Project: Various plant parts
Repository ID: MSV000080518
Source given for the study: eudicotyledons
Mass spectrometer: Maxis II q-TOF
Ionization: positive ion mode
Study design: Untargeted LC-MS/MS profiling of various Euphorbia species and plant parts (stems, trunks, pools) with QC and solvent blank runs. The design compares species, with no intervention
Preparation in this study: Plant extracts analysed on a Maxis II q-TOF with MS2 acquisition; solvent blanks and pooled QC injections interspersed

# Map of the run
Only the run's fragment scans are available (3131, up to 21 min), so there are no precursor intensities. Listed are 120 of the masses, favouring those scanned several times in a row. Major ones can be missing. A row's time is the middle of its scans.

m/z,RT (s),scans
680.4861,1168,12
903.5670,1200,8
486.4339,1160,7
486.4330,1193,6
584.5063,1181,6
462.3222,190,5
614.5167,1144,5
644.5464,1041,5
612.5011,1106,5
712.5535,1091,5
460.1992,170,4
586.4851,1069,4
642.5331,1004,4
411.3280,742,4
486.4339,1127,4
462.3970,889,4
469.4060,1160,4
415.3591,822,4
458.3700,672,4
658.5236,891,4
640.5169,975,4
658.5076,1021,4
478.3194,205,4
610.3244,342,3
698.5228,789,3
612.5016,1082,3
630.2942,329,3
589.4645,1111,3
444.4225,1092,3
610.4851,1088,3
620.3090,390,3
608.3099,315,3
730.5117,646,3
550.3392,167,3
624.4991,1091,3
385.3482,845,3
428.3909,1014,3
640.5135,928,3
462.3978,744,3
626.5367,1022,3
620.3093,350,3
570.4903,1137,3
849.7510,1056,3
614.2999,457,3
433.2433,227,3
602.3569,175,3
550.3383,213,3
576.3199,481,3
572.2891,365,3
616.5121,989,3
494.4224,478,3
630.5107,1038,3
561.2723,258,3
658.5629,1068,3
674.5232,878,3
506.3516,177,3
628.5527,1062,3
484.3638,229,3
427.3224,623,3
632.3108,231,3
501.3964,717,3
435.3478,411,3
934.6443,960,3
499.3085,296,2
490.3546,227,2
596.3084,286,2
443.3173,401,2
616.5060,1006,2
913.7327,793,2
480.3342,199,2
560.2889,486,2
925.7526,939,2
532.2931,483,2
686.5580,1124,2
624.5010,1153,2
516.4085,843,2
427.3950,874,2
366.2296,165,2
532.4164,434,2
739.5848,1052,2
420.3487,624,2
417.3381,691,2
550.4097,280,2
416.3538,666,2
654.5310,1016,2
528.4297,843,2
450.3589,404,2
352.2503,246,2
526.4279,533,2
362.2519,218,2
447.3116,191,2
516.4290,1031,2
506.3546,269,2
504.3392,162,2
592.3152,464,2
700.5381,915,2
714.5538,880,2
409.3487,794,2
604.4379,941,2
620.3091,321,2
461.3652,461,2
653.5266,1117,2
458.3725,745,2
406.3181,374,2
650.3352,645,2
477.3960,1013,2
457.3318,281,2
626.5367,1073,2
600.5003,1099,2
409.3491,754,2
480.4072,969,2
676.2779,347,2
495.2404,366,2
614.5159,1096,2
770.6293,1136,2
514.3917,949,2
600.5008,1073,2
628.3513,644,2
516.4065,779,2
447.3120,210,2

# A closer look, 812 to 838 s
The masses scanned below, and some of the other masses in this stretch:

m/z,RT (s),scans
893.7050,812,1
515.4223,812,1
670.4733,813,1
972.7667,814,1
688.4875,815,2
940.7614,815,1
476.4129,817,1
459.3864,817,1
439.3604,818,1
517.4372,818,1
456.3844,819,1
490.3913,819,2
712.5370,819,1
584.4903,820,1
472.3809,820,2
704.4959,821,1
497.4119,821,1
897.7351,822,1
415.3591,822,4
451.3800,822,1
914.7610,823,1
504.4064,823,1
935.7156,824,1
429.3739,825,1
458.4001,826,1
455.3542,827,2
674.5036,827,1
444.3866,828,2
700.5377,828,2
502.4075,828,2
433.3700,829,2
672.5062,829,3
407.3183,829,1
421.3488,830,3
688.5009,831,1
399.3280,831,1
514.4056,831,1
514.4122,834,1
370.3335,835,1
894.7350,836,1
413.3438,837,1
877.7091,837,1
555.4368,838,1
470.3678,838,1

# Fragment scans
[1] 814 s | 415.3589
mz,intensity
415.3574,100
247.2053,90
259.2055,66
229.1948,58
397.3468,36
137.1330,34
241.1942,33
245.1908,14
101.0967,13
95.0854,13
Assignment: Composition C28H47O2+; not identified further. Estimated probability 1.00.
Assigned peaks: 415.3574 = C28H47O2+ (precursor) | 397.3468 = C28H45O+ (loss of H2O) | 259.2055 = C18H27O+ (loss of C10H20O) | 247.2053 = C17H27O+ (loss of C11H20O) | 245.1908 = C17H25O+ (loss of C11H22O) | 241.1942 = C18H25+ (loss of C10H22O2) | 229.1948 = C17H25+ (loss of C11H22O2) | 137.1330 = C10H17+ | 101.0967 = C6H13O+ | 95.0854 = C7H11+

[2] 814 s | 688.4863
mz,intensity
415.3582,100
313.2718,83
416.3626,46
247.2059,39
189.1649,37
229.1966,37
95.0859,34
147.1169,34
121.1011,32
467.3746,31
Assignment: Low-mass fragments fit 147.1169 C11H15+, 95.0859 C7H11+.

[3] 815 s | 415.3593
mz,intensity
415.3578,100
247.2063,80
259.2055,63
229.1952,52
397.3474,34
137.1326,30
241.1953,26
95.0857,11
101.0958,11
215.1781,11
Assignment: Composition C28H47O2+; not identified further. Estimated probability 1.00.
Assigned peaks: 415.3578 = C28H47O2+ (precursor) | 397.3474 = C28H45O+ (loss of H2O) | 259.2055 = C18H27O+ (loss of C10H20O) | 247.2063 = C17H27O+ (loss of C11H20O) | 241.1953 = C18H25+ (loss of C10H22O2) | 229.1952 = C17H25+ (loss of C11H22O2) | 215.1781 = C16H23+ | 137.1326 = C10H17+ | 101.0958 = C6H13O+ | 95.0857 = C7H11+

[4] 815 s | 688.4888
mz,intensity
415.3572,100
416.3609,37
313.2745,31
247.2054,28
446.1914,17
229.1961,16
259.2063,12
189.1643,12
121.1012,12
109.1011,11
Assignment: Low-mass fragments fit 109.1011 C8H13+.

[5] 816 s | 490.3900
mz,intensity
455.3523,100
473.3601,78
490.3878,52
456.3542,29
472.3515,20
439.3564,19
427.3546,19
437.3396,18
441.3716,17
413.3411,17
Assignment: Composition C30H52NO4+; not identified further. Estimated probability 0.96.
Assigned peaks: 490.3878 = C30H52NO4+ (precursor) | 473.3601 = C30H49O4+ (loss of NH3) | 455.3523 = C30H47O3+ (loss of H2O + NH3) | 437.3396 = C30H45O2+ (loss of 2 H2O + NH3) | 427.3546 = C29H47O2+ (loss of CH5NO2) | 413.3411 = C28H45O2+ (loss of C2H7NO2)

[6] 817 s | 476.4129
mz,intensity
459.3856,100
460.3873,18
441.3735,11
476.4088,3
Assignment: Composition C30H54NO3+; not identified further. Estimated probability 1.00.
Assigned peaks: 476.4088 = C30H54NO3+ (precursor) | 459.3856 = C30H51O3+ (loss of NH3) | 441.3735 = C30H49O2+ (loss of H2O + NH3)

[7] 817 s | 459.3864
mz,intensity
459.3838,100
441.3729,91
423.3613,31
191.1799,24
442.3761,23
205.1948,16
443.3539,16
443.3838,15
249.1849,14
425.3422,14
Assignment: Composition C30H51O3+; not identified further. Estimated probability 1.00.
Assigned peaks: 459.3838 = C30H51O3+ (precursor) | 443.3539 = C29H47O3+ (loss of CH4) | 441.3729 = C30H49O2+ (loss of H2O) | 425.3422 = C29H45O2+ | 423.3613 = C30H47O+ (loss of 2 H2O) | 249.1849 = C16H25O2+ | 205.1948 = C15H25+

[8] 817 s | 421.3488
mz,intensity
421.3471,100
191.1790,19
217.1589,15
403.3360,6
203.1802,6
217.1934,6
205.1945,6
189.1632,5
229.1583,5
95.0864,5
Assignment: Composition C30H45O+; not identified further. Estimated probability 1.00. Class: Prenol lipids.
Assigned peaks: 421.3471 = C30H45O+ (precursor) | 403.3360 = C30H43+ (loss of H2O) | 229.1583 = C16H21O+ (loss of C14H24) | 217.1589 = C15H21O+ | 205.1945 = C15H25+ | 95.0864 = C7H11+

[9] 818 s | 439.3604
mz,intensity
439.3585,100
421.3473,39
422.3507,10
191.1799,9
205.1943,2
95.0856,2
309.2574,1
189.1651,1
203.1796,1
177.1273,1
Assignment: Composition C30H47O2+; not identified further. Estimated probability 1.00. Class: Prenol lipids.
Assigned peaks: 439.3585 = C30H47O2+ (precursor) | 421.3473 = C30H45O+ (loss of H2O) | 205.1943 = C15H25+

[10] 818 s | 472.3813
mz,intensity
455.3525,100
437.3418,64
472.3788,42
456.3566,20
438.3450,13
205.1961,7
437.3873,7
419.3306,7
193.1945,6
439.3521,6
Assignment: Likely formula C30H46O3 ([M+NH4]+, ion C30H50NO3+). Estimated probability 0.95.
Assigned peaks: 472.3788 = C30H50NO3+ (precursor) | 455.3525 = C30H47O3+ (loss of NH3) | 437.3418 = C30H45O2+ (loss of H2O + NH3) | 419.3306 = C30H43O+ (loss of 2 H2O + NH3) | 205.1961 = C15H25+ | 193.1945 = C14H25+

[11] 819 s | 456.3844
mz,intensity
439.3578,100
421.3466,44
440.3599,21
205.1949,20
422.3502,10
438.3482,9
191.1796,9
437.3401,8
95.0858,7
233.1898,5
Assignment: Composition C30H50NO2+; not identified further. Estimated probability 1.00.
Assigned peaks: 439.3578 = C30H47O2+ (loss of NH3) | 421.3466 = C30H45O+ (loss of H2O + NH3) | 233.1898 = C16H25O+ | 205.1949 = C15H25+ | 95.0858 = C7H11+

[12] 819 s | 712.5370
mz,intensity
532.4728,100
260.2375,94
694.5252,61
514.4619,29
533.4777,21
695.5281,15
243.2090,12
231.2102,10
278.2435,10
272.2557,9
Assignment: Tentatively the lipid HexCer 34:3;O3 (C40H73NO9, [M+H]+). Estimated probability 0.57.
Assigned peaks: 694.5252 = C40H72NO8+ (loss of H2O) | 532.4728 = C34H62NO3+ (loss of C6H12O6) | 514.4619 = C34H60NO2+ (loss of C6H14O7) | 260.2375 = C18H30N+ | 231.2102 = C17H27+

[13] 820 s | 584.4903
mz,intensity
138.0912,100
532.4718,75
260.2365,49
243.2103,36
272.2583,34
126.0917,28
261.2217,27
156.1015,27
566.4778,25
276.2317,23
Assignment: Likely formula C34H65NO6 ([M+H]+, ion C34H66NO6+). Estimated probability 0.90.
Assigned peaks: 566.4778 = C34H64NO5+ (loss of H2O) | 276.2317 = C18H30NO+ | 272.2583 = C16H34NO2+ | 261.2217 = C18H29O+ | 260.2365 = C18H30N+ | 243.2103 = C18H27+ | 156.1015 = C8H14NO2+ | 138.0912 = C8H12NO+ | 126.0917 = C7H12NO+

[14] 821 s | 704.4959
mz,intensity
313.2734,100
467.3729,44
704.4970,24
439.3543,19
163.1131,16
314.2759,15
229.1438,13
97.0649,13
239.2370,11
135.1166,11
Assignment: Best ion formula, uncertain: C37H70NO11+. Estimated probability 0.77.
Assigned peaks: 704.4970 = C37H70NO11+ (precursor) | 467.3729 = C28H51O5+ | 313.2734 = C19H37O3+ | 239.2370 = C16H31O+ | 229.1438 = C12H21O4+ | 97.0649 = C6H9O+

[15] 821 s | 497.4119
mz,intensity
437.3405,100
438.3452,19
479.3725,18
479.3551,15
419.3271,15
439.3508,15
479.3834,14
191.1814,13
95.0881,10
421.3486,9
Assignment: Composition C32H53N2O2+; not identified further. This ion alone may not settle the call.

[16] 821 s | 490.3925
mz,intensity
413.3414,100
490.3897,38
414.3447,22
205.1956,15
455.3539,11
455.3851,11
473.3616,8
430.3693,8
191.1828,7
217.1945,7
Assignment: Best ion formula, uncertain: C30H52NO4+. A better scan would help confirm this. Estimated probability 0.88.
Assigned peaks: 490.3897 = C30H52NO4+ (precursor) | 473.3616 = C30H49O4+ (loss of NH3) | 455.3539 = C30H47O3+ (loss of H2O + NH3) | 430.3693 = C28H48NO2+ (loss of C2H4O2) | 413.3414 = C28H45O2+ (loss of C2H7NO2) | 217.1945 = C16H25+ | 205.1956 = C15H25+
Structure candidates for C30H48O4 [M+NH4]+, most likely first: Maslinic acid, CC1(C)CCC2(C(=O)O)CCC3(C)C(=CCC4C5(C)CC(O)C(O)C(C)(C)C5CCC43C)C2C1, p=7% | Ganodermanontriol, CC(CCC(O)C(C)(O)CO)C1CCC2(C)C3=CCC4C(C)(C)C(=O)CCC4(C)C3=CCC12C, p=4% | not listed, p=89%

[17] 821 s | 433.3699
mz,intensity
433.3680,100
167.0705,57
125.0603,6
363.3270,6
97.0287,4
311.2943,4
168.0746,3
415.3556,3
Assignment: Best ion formula, uncertain: C28H49O3+. Estimated probability 0.55.
Assigned peaks: 433.3680 = C28H49O3+ (precursor) | 415.3556 = C28H47O2+ (loss of H2O) | 363.3270 = C24H43O2+ (loss of C4H6O) | 311.2943 = C20H39O2+ (loss of C8H10O) | 167.0705 = C9H11O3+ | 125.0603 = C7H9O2+ | 97.0287 = C5H5O2+

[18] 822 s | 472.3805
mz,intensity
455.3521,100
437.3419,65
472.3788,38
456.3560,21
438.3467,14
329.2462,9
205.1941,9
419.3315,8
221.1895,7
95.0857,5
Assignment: Composition C30H50NO3+; not identified further. Estimated probability 1.00.
Assigned peaks: 472.3788 = C30H50NO3+ (precursor) | 455.3521 = C30H47O3+ (loss of NH3) | 437.3419 = C30H45O2+ (loss of H2O + NH3) | 419.3315 = C30H43O+ (loss of 2 H2O + NH3) | 329.2462 = C22H33O2+ (loss of C8H17NO) | 221.1895 = C15H25O+ | 205.1941 = C15H25+ | 95.0857 = C7H11+

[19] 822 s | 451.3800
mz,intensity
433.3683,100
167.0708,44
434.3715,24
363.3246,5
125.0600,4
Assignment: Likely formula C28H50O4 ([M+H]+, ion C28H51O4+). Estimated probability 0.81.
Assigned peaks: 433.3683 = C28H49O3+ (loss of H2O) | 363.3246 = C24H43O2+ (loss of C4H8O2) | 167.0708 = C9H11O3+ | 125.0600 = C7H9O2+

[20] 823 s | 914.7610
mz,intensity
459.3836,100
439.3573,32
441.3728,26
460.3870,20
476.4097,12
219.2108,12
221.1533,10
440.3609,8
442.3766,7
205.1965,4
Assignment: Best ion formula, uncertain: C53H105NO8P+. Estimated probability 0.57.
Assigned peaks: 476.4097 = C30H54NO3+ | 459.3836 = C30H51O3+ | 441.3728 = C30H49O2+ | 221.1533 = C14H21O2+ | 219.2108 = C16H27+

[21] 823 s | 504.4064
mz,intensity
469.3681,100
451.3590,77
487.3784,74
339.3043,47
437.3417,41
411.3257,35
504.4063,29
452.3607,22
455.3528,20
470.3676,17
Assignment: Best ion formula, uncertain: C31H54NO4+. Estimated probability 0.87.
Assigned peaks: 504.4063 = C31H54NO4+ (precursor) | 487.3784 = C31H51O4+ (loss of NH3) | 469.3681 = C31H49O3+ (loss of H2O + NH3) | 455.3528 = C30H47O3+ | 451.3590 = C31H47O2+ (loss of 2 H2O + NH3) | 437.3417 = C30H45O2+ | 411.3257 = C28H43O2+ | 339.3043 = C25H39+ (loss of C6H15NO4)

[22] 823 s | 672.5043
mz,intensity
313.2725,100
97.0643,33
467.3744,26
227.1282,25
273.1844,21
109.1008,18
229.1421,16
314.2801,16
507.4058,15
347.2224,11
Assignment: Likely formula C37H66O9 ([M+NH4]+, ion C37H70NO9+). Estimated probability 0.76.
Assigned peaks: 507.4058 = C31H55O5+ (loss of C6H15NO4) | 467.3744 = C28H51O5+ | 347.2224 = C21H31O4+ | 313.2725 = C19H37O3+ | 273.1844 = C18H25O2+ | 229.1421 = C12H21O4+ | 227.1282 = C12H19O4+ | 109.1008 = C8H13+ | 97.0643 = C6H9O+

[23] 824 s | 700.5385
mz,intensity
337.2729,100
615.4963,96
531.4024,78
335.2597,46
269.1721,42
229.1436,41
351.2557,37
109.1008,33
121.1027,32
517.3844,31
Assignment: Low-mass fragments fit 109.1008 C8H13+.

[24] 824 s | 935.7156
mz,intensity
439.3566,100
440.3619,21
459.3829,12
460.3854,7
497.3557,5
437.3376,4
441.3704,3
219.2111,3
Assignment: Best ion formula, uncertain: C60H96NaO6+. This ion alone may not settle the call. Estimated probability 0.82.
Assigned peaks: 437.3376 = C28H46NaO2+

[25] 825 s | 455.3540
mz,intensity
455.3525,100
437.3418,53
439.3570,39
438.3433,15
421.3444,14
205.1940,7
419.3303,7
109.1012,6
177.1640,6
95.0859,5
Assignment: Composition C30H47O3+; not identified further. Estimated probability 1.00.
Assigned peaks: 455.3525 = C30H47O3+ (precursor) | 437.3418 = C30H45O2+ (loss of H2O) | 419.3303 = C30H43O+ (loss of 2 H2O) | 205.1940 = C15H25+ | 177.1640 = C13H21+ | 109.1012 = C8H13+ | 95.0859 = C7H11+

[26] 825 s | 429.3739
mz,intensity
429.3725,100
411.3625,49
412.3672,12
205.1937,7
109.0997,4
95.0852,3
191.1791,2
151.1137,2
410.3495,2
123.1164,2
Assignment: Composition C29H49O2+; not identified further. Estimated probability 0.99.
Assigned peaks: 429.3725 = C29H49O2+ (precursor) | 411.3625 = C29H47O+ (loss of H2O) | 95.0852 = C7H11+

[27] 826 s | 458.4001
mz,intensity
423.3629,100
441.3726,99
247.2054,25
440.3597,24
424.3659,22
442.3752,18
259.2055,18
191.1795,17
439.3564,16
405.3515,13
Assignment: Composition C30H52NO2+; not identified further. Estimated probability 1.00.
Assigned peaks: 441.3726 = C30H49O2+ (loss of NH3) | 423.3629 = C30H47O+ (loss of H2O + NH3) | 405.3515 = C30H45+ (loss of 2 H2O + NH3) | 259.2055 = C18H27O+ (loss of C12H25NO) | 247.2054 = C17H27O+

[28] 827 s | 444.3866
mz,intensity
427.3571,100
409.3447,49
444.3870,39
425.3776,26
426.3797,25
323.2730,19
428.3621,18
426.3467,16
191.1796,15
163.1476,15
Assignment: Likely formula C29H46O2 ([M+NH4]+, ion C29H50NO2+). Estimated probability 0.94.
Assigned peaks: 444.3870 = C29H50NO2+ (precursor) | 427.3571 = C29H47O2+ (loss of NH3) | 426.3467 = C29H46O2+• | 409.3447 = C29H45O+ (loss of H2O + NH3)

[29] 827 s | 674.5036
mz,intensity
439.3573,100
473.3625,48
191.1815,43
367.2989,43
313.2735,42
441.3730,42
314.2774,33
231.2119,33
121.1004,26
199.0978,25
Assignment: Best ion formula, uncertain: C37H70NO9+. The selected precursor is its M+2 isotope peak. Estimated probability 0.60.

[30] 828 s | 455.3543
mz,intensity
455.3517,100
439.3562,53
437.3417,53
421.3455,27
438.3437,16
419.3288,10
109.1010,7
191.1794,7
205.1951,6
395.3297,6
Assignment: Composition C30H47O3+; not identified further.

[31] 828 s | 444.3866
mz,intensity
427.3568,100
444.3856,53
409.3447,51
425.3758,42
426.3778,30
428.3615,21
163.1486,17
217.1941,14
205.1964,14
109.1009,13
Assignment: Likely formula C29H46O2 ([M+NH4]+, ion C29H50NO2+). Estimated probability 0.93.
Assigned peaks: 444.3856 = C29H50NO2+ (precursor) | 427.3568 = C29H47O2+ (loss of NH3) | 409.3447 = C29H45O+ (loss of H2O + NH3) | 217.1941 = C16H25+ | 109.1009 = C8H13+

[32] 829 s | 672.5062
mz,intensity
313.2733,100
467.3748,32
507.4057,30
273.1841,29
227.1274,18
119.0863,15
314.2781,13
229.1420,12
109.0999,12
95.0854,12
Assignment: Likely formula C37H66O9 ([M+NH4]+, ion C37H70NO9+). Estimated probability 0.79.
Assigned peaks: 507.4057 = C31H55O5+ (loss of C6H15NO4) | 467.3748 = C28H51O5+ | 313.2733 = C19H37O3+ | 273.1841 = C18H25O2+ | 227.1274 = C12H19O4+ | 119.0863 = C9H11+ | 95.0854 = C7H11+

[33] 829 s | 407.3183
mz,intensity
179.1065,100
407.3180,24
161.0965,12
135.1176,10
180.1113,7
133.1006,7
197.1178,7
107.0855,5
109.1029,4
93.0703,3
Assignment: Likely formula C25H42O4 ([M+H]+, ion C25H43O4+). Estimated probability 0.76.
Assigned peaks: 407.3180 = C25H43O4+ (precursor) | 197.1178 = C11H17O3+ | 179.1065 = C11H15O2+ | 161.0965 = C11H13O+ | 107.0855 = C8H11+
Structure candidates for C25H42O4 [M+H]+, most likely first: CCCCCCCCCCCCCC(=O)OC1CC(C)(C)C2=CC(=O)OC2(C)C1 (in silico), p=13% | not listed, p=87%

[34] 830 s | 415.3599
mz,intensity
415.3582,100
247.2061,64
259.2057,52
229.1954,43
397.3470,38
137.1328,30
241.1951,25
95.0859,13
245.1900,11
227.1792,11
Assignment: Composition C28H47O2+; not identified further. Estimated probability 1.00.
Assigned peaks: 415.3582 = C28H47O2+ (precursor) | 397.3470 = C28H45O+ (loss of H2O) | 259.2057 = C18H27O+ (loss of C10H20O) | 247.2061 = C17H27O+ (loss of C11H20O) | 245.1900 = C17H25O+ (loss of C11H22O) | 241.1951 = C18H25+ (loss of C10H22O2) | 229.1954 = C17H25+ (loss of C11H22O2) | 227.1792 = C17H23+ (loss of C11H24O2) | 137.1328 = C10H17+ | 95.0859 = C7H11+

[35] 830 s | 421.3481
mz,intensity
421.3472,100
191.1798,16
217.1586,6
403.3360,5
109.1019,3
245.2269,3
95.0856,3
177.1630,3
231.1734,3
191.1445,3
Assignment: Composition C30H45O+; not identified further. Estimated probability 1.00.
Assigned peaks: 421.3472 = C30H45O+ (precursor) | 403.3360 = C30H43+ (loss of H2O) | 245.2269 = C18H29+ (loss of C12H16O) | 231.1734 = C16H23O+ (loss of C14H22) | 217.1586 = C15H21O+ | 177.1630 = C13H21+ | 109.1019 = C8H13+ | 95.0856 = C7H11+

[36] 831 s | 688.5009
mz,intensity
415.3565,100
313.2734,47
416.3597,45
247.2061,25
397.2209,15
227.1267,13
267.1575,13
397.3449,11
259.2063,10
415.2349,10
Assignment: Composition C37H70NO10+; not identified further. A better scan would help confirm this.

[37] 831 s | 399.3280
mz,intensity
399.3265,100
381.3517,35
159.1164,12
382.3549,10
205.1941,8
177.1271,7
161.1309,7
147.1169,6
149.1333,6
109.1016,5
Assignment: Best ion formula, uncertain: C27H43O2+. Estimated probability 0.79.
Assigned peaks: 399.3265 = C27H43O2+ (precursor) | 205.1941 = C15H25+ (loss of C12H18O2) | 177.1271 = C12H17O+ | 159.1164 = C12H15+ | 147.1169 = C11H15+ | 109.1016 = C8H13+

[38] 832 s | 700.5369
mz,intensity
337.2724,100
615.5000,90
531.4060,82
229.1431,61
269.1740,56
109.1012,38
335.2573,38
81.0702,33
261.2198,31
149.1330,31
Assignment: Low-mass fragments fit 109.1012 C8H13+, 81.0702 C6H9+.

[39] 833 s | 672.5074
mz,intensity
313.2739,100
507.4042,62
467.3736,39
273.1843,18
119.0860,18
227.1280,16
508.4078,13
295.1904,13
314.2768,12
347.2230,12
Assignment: Likely formula C37H66O9 ([M+NH4]+, ion C37H70NO9+). Estimated probability 0.80.
Assigned peaks: 507.4042 = C31H55O5+ (loss of C6H15NO4) | 467.3736 = C28H51O5+ | 347.2230 = C21H31O4+ | 313.2739 = C19H37O3+ | 295.1904 = C17H27O4+ | 273.1843 = C18H25O2+ | 227.1280 = C12H19O4+ | 119.0860 = C9H11+

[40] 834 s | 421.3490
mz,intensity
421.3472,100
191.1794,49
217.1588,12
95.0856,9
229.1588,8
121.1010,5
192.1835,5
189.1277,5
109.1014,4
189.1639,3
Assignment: Composition C30H45O+; not identified further. Estimated probability 1.00. Class: Prenol lipids.
Assigned peaks: 421.3472 = C30H45O+ (precursor) | 229.1588 = C16H21O+ (loss of C14H24) | 217.1588 = C15H21O+ | 189.1277 = C13H17O+ | 109.1014 = C8H13+ | 95.0856 = C7H11+

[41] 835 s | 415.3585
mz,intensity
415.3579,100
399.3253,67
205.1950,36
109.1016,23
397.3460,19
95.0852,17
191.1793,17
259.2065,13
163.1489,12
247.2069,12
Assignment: Composition C28H47O2+; not identified further. A better scan would help confirm this. Estimated probability 0.97.
Assigned peaks: 415.3579 = C28H47O2+ (precursor) | 399.3253 = C27H43O2+ (loss of CH4) | 397.3460 = C28H45O+ (loss of H2O) | 259.2065 = C18H27O+ (loss of C10H20O) | 247.2069 = C17H27O+ (loss of C11H20O) | 205.1950 = C15H25+ | 109.1016 = C8H13+ | 95.0852 = C7H11+

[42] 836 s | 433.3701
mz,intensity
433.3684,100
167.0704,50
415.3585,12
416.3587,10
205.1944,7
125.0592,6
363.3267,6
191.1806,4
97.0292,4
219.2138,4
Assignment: Best ion formula, uncertain: C28H49O3+. Estimated probability 0.55.
Assigned peaks: 433.3684 = C28H49O3+ (precursor) | 415.3585 = C28H47O2+ (loss of H2O) | 363.3267 = C24H43O2+ (loss of C4H6O) | 205.1944 = C15H25+ | 167.0704 = C9H11O3+ | 125.0592 = C7H9O2+ | 97.0292 = C5H5O2+

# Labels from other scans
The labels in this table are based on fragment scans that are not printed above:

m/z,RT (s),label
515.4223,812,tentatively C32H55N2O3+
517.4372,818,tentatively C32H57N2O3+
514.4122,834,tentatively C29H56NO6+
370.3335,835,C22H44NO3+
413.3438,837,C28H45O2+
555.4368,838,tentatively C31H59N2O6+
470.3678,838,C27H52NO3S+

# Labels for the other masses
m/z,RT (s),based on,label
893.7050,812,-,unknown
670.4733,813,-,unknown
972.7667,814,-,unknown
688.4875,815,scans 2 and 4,unknown
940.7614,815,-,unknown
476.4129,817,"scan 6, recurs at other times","C30H54NO3+ (perhaps background, or a peak's tail)"
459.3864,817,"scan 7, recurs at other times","C30H51O3+ (perhaps background, or a peak's tail)"
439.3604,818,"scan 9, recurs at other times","C30H47O2+ (perhaps background, or a peak's tail)"
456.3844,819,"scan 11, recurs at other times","C30H50NO2+ (perhaps background, or a peak's tail)"
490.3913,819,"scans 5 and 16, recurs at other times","C30H52NO4+ (perhaps background, or a peak's tail)"
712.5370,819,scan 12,"tentatively HexCer 34:3;O3, C40H73NO9 [M+H]+"
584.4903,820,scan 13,probably C34H65NO6 [M+H]+
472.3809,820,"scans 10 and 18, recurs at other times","probably C30H46O3 [M+NH4]+ (perhaps background, or a peak's tail)"
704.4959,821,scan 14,tentatively C37H70NO11+
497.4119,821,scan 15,probably C32H53N2O2+
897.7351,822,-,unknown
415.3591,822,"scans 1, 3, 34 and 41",C28H47O2+
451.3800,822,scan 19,probably C28H50O4 [M+H]+
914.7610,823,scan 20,tentatively C53H105NO8P+
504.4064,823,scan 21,tentatively C31H54NO4+
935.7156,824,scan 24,tentatively C60H96NaO6+
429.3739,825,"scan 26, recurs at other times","C29H49O2+ (perhaps background, or a peak's tail)"
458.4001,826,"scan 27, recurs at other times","C30H52NO2+ (perhaps background, or a peak's tail)"
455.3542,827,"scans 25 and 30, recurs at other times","C30H47O3+ (perhaps background, or a peak's tail)"
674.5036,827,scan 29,perhaps an isotope peak of C37H70NO9+
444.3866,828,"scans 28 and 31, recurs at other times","probably C29H46O2 [M+NH4]+ (perhaps background, or a peak's tail)"
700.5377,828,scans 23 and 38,unknown
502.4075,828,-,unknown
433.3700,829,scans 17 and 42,tentatively C28H49O3+
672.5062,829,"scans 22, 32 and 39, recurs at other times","probably C37H66O9 [M+NH4]+ (perhaps background, or a peak's tail)"
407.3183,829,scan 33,probably C25H42O4 [M+H]+
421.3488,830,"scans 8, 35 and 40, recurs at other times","C30H45O+ (perhaps background, or a peak's tail)"
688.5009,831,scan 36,probably C37H70NO10+
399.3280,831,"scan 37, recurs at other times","tentatively C27H43O2+ (perhaps background, or a peak's tail)"
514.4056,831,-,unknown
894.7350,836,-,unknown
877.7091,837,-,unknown